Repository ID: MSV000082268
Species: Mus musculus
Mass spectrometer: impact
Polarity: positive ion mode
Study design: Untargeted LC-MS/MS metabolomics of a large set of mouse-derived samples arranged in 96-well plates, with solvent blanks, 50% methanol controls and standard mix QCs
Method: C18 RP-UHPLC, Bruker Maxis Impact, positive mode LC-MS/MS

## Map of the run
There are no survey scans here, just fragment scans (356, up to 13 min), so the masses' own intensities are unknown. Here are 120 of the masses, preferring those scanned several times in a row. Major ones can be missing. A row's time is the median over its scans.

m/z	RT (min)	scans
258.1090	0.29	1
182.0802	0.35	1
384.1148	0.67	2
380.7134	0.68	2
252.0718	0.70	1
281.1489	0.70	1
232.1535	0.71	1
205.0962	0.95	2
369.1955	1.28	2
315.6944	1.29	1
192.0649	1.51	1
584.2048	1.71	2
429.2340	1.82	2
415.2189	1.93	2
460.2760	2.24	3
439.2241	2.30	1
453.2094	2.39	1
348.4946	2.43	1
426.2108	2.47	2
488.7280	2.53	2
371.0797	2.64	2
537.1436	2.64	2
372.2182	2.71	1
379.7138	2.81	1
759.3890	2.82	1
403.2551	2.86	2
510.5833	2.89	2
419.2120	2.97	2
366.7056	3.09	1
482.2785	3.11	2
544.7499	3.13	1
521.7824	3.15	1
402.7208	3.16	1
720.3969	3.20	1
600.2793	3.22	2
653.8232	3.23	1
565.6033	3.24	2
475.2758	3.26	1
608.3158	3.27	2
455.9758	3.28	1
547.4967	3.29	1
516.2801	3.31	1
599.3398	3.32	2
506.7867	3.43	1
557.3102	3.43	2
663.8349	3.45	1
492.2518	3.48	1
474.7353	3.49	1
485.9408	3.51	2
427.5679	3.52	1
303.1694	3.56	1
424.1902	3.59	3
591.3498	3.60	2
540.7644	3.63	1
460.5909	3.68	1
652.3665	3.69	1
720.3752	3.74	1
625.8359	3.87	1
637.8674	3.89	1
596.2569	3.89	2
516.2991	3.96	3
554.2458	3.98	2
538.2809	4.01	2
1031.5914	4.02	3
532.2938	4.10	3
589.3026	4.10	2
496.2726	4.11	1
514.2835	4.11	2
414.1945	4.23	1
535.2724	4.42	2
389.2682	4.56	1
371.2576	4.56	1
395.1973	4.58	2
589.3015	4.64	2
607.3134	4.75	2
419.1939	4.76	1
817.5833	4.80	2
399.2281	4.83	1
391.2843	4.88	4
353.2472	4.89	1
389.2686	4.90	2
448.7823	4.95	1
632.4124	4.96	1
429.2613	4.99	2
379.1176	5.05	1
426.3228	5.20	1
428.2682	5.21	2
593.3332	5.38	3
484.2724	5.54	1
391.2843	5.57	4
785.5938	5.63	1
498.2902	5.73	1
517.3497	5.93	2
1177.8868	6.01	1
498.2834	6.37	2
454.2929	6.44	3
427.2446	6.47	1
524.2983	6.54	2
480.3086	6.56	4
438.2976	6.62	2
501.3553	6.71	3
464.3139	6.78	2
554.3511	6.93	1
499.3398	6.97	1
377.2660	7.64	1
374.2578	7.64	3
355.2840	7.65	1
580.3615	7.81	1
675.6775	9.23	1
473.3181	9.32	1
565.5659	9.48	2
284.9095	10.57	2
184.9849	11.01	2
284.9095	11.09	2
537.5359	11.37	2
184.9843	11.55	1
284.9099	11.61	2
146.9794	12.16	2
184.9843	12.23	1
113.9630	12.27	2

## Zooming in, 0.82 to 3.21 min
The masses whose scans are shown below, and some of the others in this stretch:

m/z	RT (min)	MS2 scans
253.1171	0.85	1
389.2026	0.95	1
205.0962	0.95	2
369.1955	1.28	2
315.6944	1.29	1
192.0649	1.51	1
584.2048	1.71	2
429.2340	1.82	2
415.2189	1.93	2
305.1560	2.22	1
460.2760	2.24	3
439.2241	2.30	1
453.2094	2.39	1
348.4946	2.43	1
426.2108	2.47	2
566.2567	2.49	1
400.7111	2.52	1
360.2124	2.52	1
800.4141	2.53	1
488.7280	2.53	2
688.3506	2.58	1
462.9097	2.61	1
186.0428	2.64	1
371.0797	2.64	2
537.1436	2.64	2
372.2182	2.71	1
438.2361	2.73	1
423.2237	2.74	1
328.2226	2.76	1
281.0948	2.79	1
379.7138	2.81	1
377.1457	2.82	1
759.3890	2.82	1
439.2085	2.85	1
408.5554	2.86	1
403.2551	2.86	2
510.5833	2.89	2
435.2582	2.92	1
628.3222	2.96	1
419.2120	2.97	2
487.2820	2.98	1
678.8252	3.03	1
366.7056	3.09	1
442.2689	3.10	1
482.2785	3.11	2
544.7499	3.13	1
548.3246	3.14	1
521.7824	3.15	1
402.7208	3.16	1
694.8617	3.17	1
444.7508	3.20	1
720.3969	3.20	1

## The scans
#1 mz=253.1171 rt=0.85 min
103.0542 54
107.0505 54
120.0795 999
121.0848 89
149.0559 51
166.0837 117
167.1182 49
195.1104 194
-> [M+H]+ of C12H16N2O4; a weak lead is Ser-phe, NC(CO)C(=O)NC(Cc1ccccc1)C(=O)O or something close to it.
Annotated peaks:
  120.0795 C8H10N+
  103.0542 C8H7+

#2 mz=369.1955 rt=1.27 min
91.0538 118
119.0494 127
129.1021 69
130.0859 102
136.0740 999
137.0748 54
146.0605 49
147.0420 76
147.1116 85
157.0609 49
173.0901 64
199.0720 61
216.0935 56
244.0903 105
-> Small ions: 147.1116 C6H15N2O2+, 130.0859 C6H12NO2+, 129.1021 C6H13N2O+, 91.0538 C7H7+.

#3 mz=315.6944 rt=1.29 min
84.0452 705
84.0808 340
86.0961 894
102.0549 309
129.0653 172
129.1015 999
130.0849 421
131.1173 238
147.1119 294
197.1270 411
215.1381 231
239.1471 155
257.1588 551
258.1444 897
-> Small ions: 102.0549 C4H8NO2+, 86.0961 C5H12N+, 84.0808 C5H10N+. Commonly read as 86.0961 (leucine or isoleucine immonium), 84.0808 (lysine or pipecolate immonium), though other structures fit.

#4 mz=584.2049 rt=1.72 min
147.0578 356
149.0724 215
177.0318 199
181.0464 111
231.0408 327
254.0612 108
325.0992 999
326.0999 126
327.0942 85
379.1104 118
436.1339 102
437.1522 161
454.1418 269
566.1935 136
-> Ion formula probably C21H38N5O10S2+.
Annotated peaks:
  566.1935 C21H36N5O9S2+ (loss of H2O)
  181.0464 C7H7N3O3+•
  147.0578 C5H11N2OS+

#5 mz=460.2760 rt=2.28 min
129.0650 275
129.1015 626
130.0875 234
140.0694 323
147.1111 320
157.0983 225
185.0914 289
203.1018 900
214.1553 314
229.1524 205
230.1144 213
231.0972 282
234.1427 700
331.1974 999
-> C20H38N5O7+; most likely C20H37N5O7 as [M+H]+. No structure assigned. This scan alone may not settle the call.
Annotated peaks:
  234.1427 C9H20N3O4+
  231.0972 C9H15N2O5+
  229.1524 C11H21N2O3+
  203.1018 C8H15N2O4+
  185.0914 C8H13N2O3+
  147.1111 C6H15N2O2+
  140.0694 C7H10NO2+
  129.1015 C6H13N2O+
  129.0650 C5H9N2O2+

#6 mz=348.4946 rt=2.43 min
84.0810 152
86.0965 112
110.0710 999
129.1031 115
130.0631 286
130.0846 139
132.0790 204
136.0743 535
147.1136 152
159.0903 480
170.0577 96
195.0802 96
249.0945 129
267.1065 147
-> Small ions: 86.0965 C5H12N+, 84.0810 C5H10N+. Commonly read as 84.0810 (lysine or pipecolate immonium), though other structures fit.

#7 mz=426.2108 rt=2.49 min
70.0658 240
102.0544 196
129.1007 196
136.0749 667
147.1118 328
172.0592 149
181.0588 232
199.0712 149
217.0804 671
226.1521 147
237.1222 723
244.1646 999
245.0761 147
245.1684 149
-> Small ions: 147.1118 C6H15N2O2+, 102.0544 C4H8NO2+.

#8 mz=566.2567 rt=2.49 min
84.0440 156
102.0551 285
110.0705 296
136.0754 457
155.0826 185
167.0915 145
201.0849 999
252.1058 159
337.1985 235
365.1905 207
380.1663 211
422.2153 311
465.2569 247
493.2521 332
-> Ion formula probably C24H36N7O9+.
Annotated peaks:
  493.2521 C23H35N5O7+•
  465.2569 C22H35N5O6+•
  252.1058 C9H18NO7+
  201.0849 C8H13N2O4+
  167.0915 C7H11N4O+
  136.0754 C8H10NO+
  110.0705 C5H8N3+
  102.0551 C4H8NO2+
  84.0440 C4H6NO+

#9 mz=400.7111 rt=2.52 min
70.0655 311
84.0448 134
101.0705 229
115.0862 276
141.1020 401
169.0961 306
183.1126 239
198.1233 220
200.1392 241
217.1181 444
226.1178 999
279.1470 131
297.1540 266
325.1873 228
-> Small ions: 141.1020 C7H13N2O+, 115.0862 C5H11N2O+, 101.0705 C4H9N2O+, 84.0448 C4H6NO+, 70.0655 C4H8N+. Commonly read as 70.0655 (proline immonium), though other structures fit.

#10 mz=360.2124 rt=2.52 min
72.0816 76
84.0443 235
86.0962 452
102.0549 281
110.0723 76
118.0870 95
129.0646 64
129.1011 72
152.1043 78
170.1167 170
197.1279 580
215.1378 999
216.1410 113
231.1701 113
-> [M+H]+ of C16H29N3O6; a weak lead is Glu-Ile-Val, CCC(C)C(NC(=O)C(N)CCC(=O)O)C(=O)NC(C(=O)O)C(C)C or something close to it. Class: Polypeptides.
Annotated peaks:
  231.1701 C11H23N2O3+
  215.1378 C10H19N2O3+
  197.1279 C10H17N2O2+
  170.1167 C9H16NO2+
  129.1011 C6H13N2O+
  129.0646 C5H9N2O2+
  102.0549 C4H8NO2+
  86.0962 C5H12N+
  84.0443 C4H6NO+
Structure candidates for C16H29N3O6 [M+H]+, most likely first:
  0.34 Glu-Ile-Val, CCC(C)C(NC(=O)C(N)CCC(=O)O)C(=O)NC(C(=O)O)C(C)C
  0.09 Glu-Leu-Val, CC(C)CC(NC(=O)C(N)CCC(=O)O)C(=O)NC(C(=O)O)C(C)C
  0.57 not listed

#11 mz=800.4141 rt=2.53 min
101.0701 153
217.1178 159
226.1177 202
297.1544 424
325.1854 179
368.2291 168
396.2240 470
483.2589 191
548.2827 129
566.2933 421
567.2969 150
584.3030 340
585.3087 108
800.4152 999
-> Ion formula probably C34H58N9O13+.
Annotated peaks:
  800.4152 C34H58N9O13+ (precursor)
  226.1177 C10H16N3O3+
  101.0701 C4H9N2O+

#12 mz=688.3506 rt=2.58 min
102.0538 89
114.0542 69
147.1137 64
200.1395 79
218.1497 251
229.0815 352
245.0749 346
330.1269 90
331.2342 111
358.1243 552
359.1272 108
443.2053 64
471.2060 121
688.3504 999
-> Small ions: 114.0542 C5H8NO2+, 102.0538 C4H8NO2+.

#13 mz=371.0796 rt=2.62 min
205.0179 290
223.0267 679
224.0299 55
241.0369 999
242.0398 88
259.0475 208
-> Reads as metal adduct ion.

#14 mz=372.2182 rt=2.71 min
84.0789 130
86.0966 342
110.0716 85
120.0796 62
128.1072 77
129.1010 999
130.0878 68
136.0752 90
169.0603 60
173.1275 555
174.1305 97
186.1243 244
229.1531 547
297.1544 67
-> Small ions: 136.0752 C8H10NO+, 120.0796 C8H10N+, 86.0966 C5H12N+. Commonly read as 86.0966 (leucine or isoleucine immonium), though other structures fit.

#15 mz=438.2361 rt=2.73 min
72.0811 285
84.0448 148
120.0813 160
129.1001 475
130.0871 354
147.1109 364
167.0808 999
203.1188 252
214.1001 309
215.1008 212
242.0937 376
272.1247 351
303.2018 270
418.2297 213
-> Small ions: 84.0448 C4H6NO+, 72.0811 C4H10N+.

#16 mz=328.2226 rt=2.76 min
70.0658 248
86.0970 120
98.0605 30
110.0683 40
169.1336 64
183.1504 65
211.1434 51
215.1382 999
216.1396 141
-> C16H30N3O4+; most likely C16H29N3O4 as [M+H]+. No structure assigned. This scan alone may not settle the call.
Annotated peaks:
  215.1382 C10H19N2O3+
  211.1434 C11H19N2O2+
Structure candidates for C16H29N3O4 [M+H]+, most likely first:
  0.23 Ile-Pro-Val, CCC(C)C(N)C(=O)N1CCCC1C(=O)NC(C(=O)O)C(C)C
  0.11 Leu-Pro-Val, CC(C)CC(N)C(=O)N1CCCC1C(=O)NC(C(=O)O)C(C)C
  0.06 Diprotin B, CC(C)CC(NC(=O)C1CCCN1C(=O)C(N)C(C)C)C(=O)O
  0.05 CCC(C)C(NC(=O)C1CCCN1C(=O)C(N)C(C)C)C(=O)O
  0.55 not listed

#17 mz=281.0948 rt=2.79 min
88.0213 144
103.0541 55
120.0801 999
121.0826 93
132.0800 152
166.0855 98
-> Likely 3-phenyl-2-(1,3-thiazolidine-4-carbonylamino)propanoic acid, O=C(O)C(Cc1ccccc1)NC(=O)C1CSCN1 or a close isomer (C13H16N2O3S, [M+H]+). Class: Carboxylic acids and derivatives.
Annotated peaks:
  166.0855 C9H12NO2+
  132.0800 C9H10N+
  120.0801 C8H10N+
  103.0541 C8H7+
  88.0213 C3H6NS+

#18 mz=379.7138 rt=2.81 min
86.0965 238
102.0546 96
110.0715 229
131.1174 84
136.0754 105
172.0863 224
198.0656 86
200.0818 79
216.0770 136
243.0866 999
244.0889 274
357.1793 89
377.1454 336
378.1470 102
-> Small ions: 136.0754 C8H10NO+, 131.1174 C6H15N2O+, 102.0546 C4H8NO2+, 86.0965 C5H12N+. Commonly read as 86.0965 (leucine or isoleucine immonium), though other structures fit.

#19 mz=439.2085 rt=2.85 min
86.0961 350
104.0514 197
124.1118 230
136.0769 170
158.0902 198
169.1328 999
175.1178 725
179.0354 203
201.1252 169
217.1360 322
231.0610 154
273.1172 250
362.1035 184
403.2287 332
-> Neutral losses: HCl to 403.2287. Small ions: 169.1328 C9H17N2O+, 124.1118 C8H14N+, 86.0961 C5H12N+. Commonly read as 86.0961 (leucine or isoleucine immonium), though other structures fit.

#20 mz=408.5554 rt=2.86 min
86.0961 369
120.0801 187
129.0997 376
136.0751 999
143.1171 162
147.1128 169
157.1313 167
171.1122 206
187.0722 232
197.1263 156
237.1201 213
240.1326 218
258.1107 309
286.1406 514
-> Small ions: 136.0751 C8H10NO+, 120.0801 C8H10N+, 86.0961 C5H12N+. Commonly read as 136.0751 (tyrosine immonium), 120.0801 (phenylalanine immonium), 86.0961 (leucine or isoleucine immonium), though other structures fit.

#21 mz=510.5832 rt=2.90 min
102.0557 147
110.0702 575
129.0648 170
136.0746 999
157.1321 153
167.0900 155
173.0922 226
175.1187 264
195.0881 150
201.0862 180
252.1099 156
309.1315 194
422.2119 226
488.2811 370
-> Small ions: 129.0648 C5H9N2O2+, 110.0702 C5H8N3+. Commonly read as 110.0702 (histidine immonium), though other structures fit.

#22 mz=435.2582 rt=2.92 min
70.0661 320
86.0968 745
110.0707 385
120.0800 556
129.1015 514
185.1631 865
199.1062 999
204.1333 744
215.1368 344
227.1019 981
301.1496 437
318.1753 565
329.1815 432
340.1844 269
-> Small ions: 120.0800 C8H10N+, 86.0968 C5H12N+. Commonly read as 120.0800 (phenylalanine immonium), 86.0968 (leucine or isoleucine immonium), though other structures fit.

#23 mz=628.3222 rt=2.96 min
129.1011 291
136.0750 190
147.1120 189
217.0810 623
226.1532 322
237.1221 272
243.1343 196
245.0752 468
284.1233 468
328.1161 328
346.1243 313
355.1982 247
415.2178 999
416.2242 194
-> Small ions: 147.1120 C6H15N2O2+, 136.0750 C8H10NO+. Commonly read as 136.0750 (tyrosine immonium), though other structures fit.

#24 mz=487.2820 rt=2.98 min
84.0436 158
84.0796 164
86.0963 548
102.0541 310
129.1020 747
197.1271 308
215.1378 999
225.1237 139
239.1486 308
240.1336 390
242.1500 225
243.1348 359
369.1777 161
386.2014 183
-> Small ions: 129.1020 C6H13N2O+, 102.0541 C4H8NO2+, 86.0963 C5H12N+, 84.0796 C5H10N+, 84.0436 C4H6NO+. Commonly read as 86.0963 (leucine or isoleucine immonium), 84.0796 (lysine or pipecolate immonium), 84.0436 (glutamate or glutamine fragment), though other structures fit.

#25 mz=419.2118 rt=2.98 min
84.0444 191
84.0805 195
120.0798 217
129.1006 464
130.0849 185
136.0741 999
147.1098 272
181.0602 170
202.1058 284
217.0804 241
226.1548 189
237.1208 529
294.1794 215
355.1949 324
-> Neutral losses: CH2O2 + H2O to 355.1949. Small ions: 120.0798 C8H10N+, 84.0805 C5H10N+, 84.0444 C4H6NO+. Commonly read as 120.0798 (phenylalanine immonium), 84.0805 (lysine or pipecolate immonium), 84.0444 (glutamate or glutamine fragment), though other structures fit.

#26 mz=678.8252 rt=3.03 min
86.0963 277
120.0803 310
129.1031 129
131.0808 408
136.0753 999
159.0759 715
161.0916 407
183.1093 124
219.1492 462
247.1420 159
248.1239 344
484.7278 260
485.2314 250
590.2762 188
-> Small ions: 136.0753 C8H10NO+, 131.0808 C5H11N2O2+, 120.0803 C8H10N+, 86.0963 C5H12N+. Commonly read as 136.0753 (tyrosine immonium), 120.0803 (phenylalanine immonium), 86.0963 (leucine or isoleucine immonium), though other structures fit.

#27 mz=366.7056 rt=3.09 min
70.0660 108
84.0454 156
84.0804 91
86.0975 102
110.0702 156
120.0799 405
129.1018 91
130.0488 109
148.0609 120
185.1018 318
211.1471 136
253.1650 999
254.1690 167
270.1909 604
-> Small ions: 130.0488 C5H8NO3+, 129.1018 C6H13N2O+, 120.0799 C8H10N+, 110.0702 C5H8N3+, 84.0804 C5H10N+. Commonly read as 120.0799 (phenylalanine immonium), 110.0702 (histidine immonium), though other structures fit.

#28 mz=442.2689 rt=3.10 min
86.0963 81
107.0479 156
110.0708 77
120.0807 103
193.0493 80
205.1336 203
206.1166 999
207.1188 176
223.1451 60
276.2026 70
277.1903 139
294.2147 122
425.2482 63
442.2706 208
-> C25H36N3O4+; most likely C25H35N3O4 as [M+H]+. No structure assigned. Class: Phenols.
Annotated peaks:
  442.2706 C25H36N3O4+ (precursor)
  294.2147 C16H28N3O2+
  277.1903 C16H25N2O2+
  206.1166 C12H16NO2+
  193.0493 C10H9O4+
  120.0807 C8H10N+
  110.0708 C5H8N3+
  107.0479 C7H7O+
  86.0963 C5H12N+
Structure candidates for C25H35N3O4 [M+H]+, most likely first:
  0.11 NCCCCN(CCCNC(=O)CCc1ccc(O)cc1)C(=O)CCc1ccc(O)cc1 (in silico)
  0.05 O=C(CCc1ccc(O)cc1)NCCCCNCCCNC(=O)CCc1ccc(O)cc1 (in silico)
  0.84 not listed

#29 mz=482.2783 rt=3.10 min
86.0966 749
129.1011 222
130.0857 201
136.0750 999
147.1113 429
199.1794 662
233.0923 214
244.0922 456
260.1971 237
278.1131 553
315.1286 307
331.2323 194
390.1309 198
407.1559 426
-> Small ions: 147.1113 C6H15N2O2+, 136.0750 C8H10NO+, 130.0857 C6H12NO2+, 86.0966 C5H12N+. Commonly read as 136.0750 (tyrosine immonium), 86.0966 (leucine or isoleucine immonium), though other structures fit.

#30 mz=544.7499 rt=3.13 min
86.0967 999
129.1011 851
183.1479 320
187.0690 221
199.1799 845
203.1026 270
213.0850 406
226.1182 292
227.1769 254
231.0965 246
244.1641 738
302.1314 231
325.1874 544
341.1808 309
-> Small ions: 86.0967 C5H12N+. Commonly read as 86.0967 (leucine or isoleucine immonium), though other structures fit.

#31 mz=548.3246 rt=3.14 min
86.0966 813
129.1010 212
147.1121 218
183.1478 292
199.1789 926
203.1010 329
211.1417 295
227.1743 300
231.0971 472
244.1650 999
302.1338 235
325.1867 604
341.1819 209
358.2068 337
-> Ion formula probably C27H50NO8S+. The call may need more than this one scan. Much of the strong signal is not assigned to this ion.

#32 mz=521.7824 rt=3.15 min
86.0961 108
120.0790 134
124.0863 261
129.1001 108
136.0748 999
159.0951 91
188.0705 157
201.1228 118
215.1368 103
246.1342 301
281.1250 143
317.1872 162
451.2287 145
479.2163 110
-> Small ions: 86.0961 C5H12N+.

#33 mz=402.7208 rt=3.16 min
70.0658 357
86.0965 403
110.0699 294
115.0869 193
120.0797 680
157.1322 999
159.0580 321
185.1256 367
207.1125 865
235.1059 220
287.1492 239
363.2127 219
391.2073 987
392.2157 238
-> Small ions: 120.0797 C8H10N+, 110.0699 C5H8N3+, 86.0965 C5H12N+. Commonly read as 120.0797 (phenylalanine immonium), 110.0699 (histidine immonium), 86.0965 (leucine or isoleucine immonium), though other structures fit.

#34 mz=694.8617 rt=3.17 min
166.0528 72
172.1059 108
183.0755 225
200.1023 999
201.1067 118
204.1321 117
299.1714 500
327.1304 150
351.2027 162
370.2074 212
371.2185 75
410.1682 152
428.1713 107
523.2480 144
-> No confident match or formula.

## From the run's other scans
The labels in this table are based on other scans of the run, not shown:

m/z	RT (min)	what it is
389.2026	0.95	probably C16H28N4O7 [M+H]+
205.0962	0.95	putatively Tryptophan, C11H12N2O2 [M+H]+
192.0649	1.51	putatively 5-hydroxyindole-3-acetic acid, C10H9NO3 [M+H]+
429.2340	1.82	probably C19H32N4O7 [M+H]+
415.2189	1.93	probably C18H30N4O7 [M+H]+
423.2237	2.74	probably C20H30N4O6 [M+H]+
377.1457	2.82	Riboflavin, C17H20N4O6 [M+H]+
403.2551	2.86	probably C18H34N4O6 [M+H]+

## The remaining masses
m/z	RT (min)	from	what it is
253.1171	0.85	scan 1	tentatively Ser-phe or an isomer, C12H16N2O4 [M+H]+
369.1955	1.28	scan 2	unknown
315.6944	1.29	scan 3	unknown
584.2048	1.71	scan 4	tentatively C21H38N5O10S2+
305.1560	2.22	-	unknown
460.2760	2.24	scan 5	probably C20H37N5O7 [M+H]+
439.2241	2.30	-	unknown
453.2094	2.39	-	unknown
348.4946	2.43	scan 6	unknown
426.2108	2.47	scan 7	unknown
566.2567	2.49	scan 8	tentatively C24H36N7O9+
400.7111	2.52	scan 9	unknown
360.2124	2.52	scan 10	tentatively Glu-Ile-Val or an isomer, C16H29N3O6 [M+H]+
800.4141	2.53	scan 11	tentatively C34H58N9O13+
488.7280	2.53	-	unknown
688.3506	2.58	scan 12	unknown
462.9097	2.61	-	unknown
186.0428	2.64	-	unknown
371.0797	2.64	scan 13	probably a metal adduct ion
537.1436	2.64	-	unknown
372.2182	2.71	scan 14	unknown
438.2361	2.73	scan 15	unknown
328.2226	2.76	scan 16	probably C16H29N3O4 [M+H]+
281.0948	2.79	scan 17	likely 3-phenyl-2-(1,3-thiazolidine-4-carbonylamino)propanoic acid or an isomer, C13H16N2O3S [M+H]+
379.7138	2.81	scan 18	unknown
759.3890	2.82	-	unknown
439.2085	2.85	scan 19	unknown
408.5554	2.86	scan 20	unknown
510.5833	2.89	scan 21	unknown
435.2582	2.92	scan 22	unknown
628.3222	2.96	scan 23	unknown
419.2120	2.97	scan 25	unknown
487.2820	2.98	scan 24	unknown
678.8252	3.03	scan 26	unknown
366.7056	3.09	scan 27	unknown
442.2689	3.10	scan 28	probably C25H35N3O4 [M+H]+
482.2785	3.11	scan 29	unknown
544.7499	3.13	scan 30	unknown
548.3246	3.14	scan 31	tentatively C27H50NO8S+ (the spectrum may be mixed)
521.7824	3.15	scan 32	unknown
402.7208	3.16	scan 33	unknown
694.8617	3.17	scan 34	unknown
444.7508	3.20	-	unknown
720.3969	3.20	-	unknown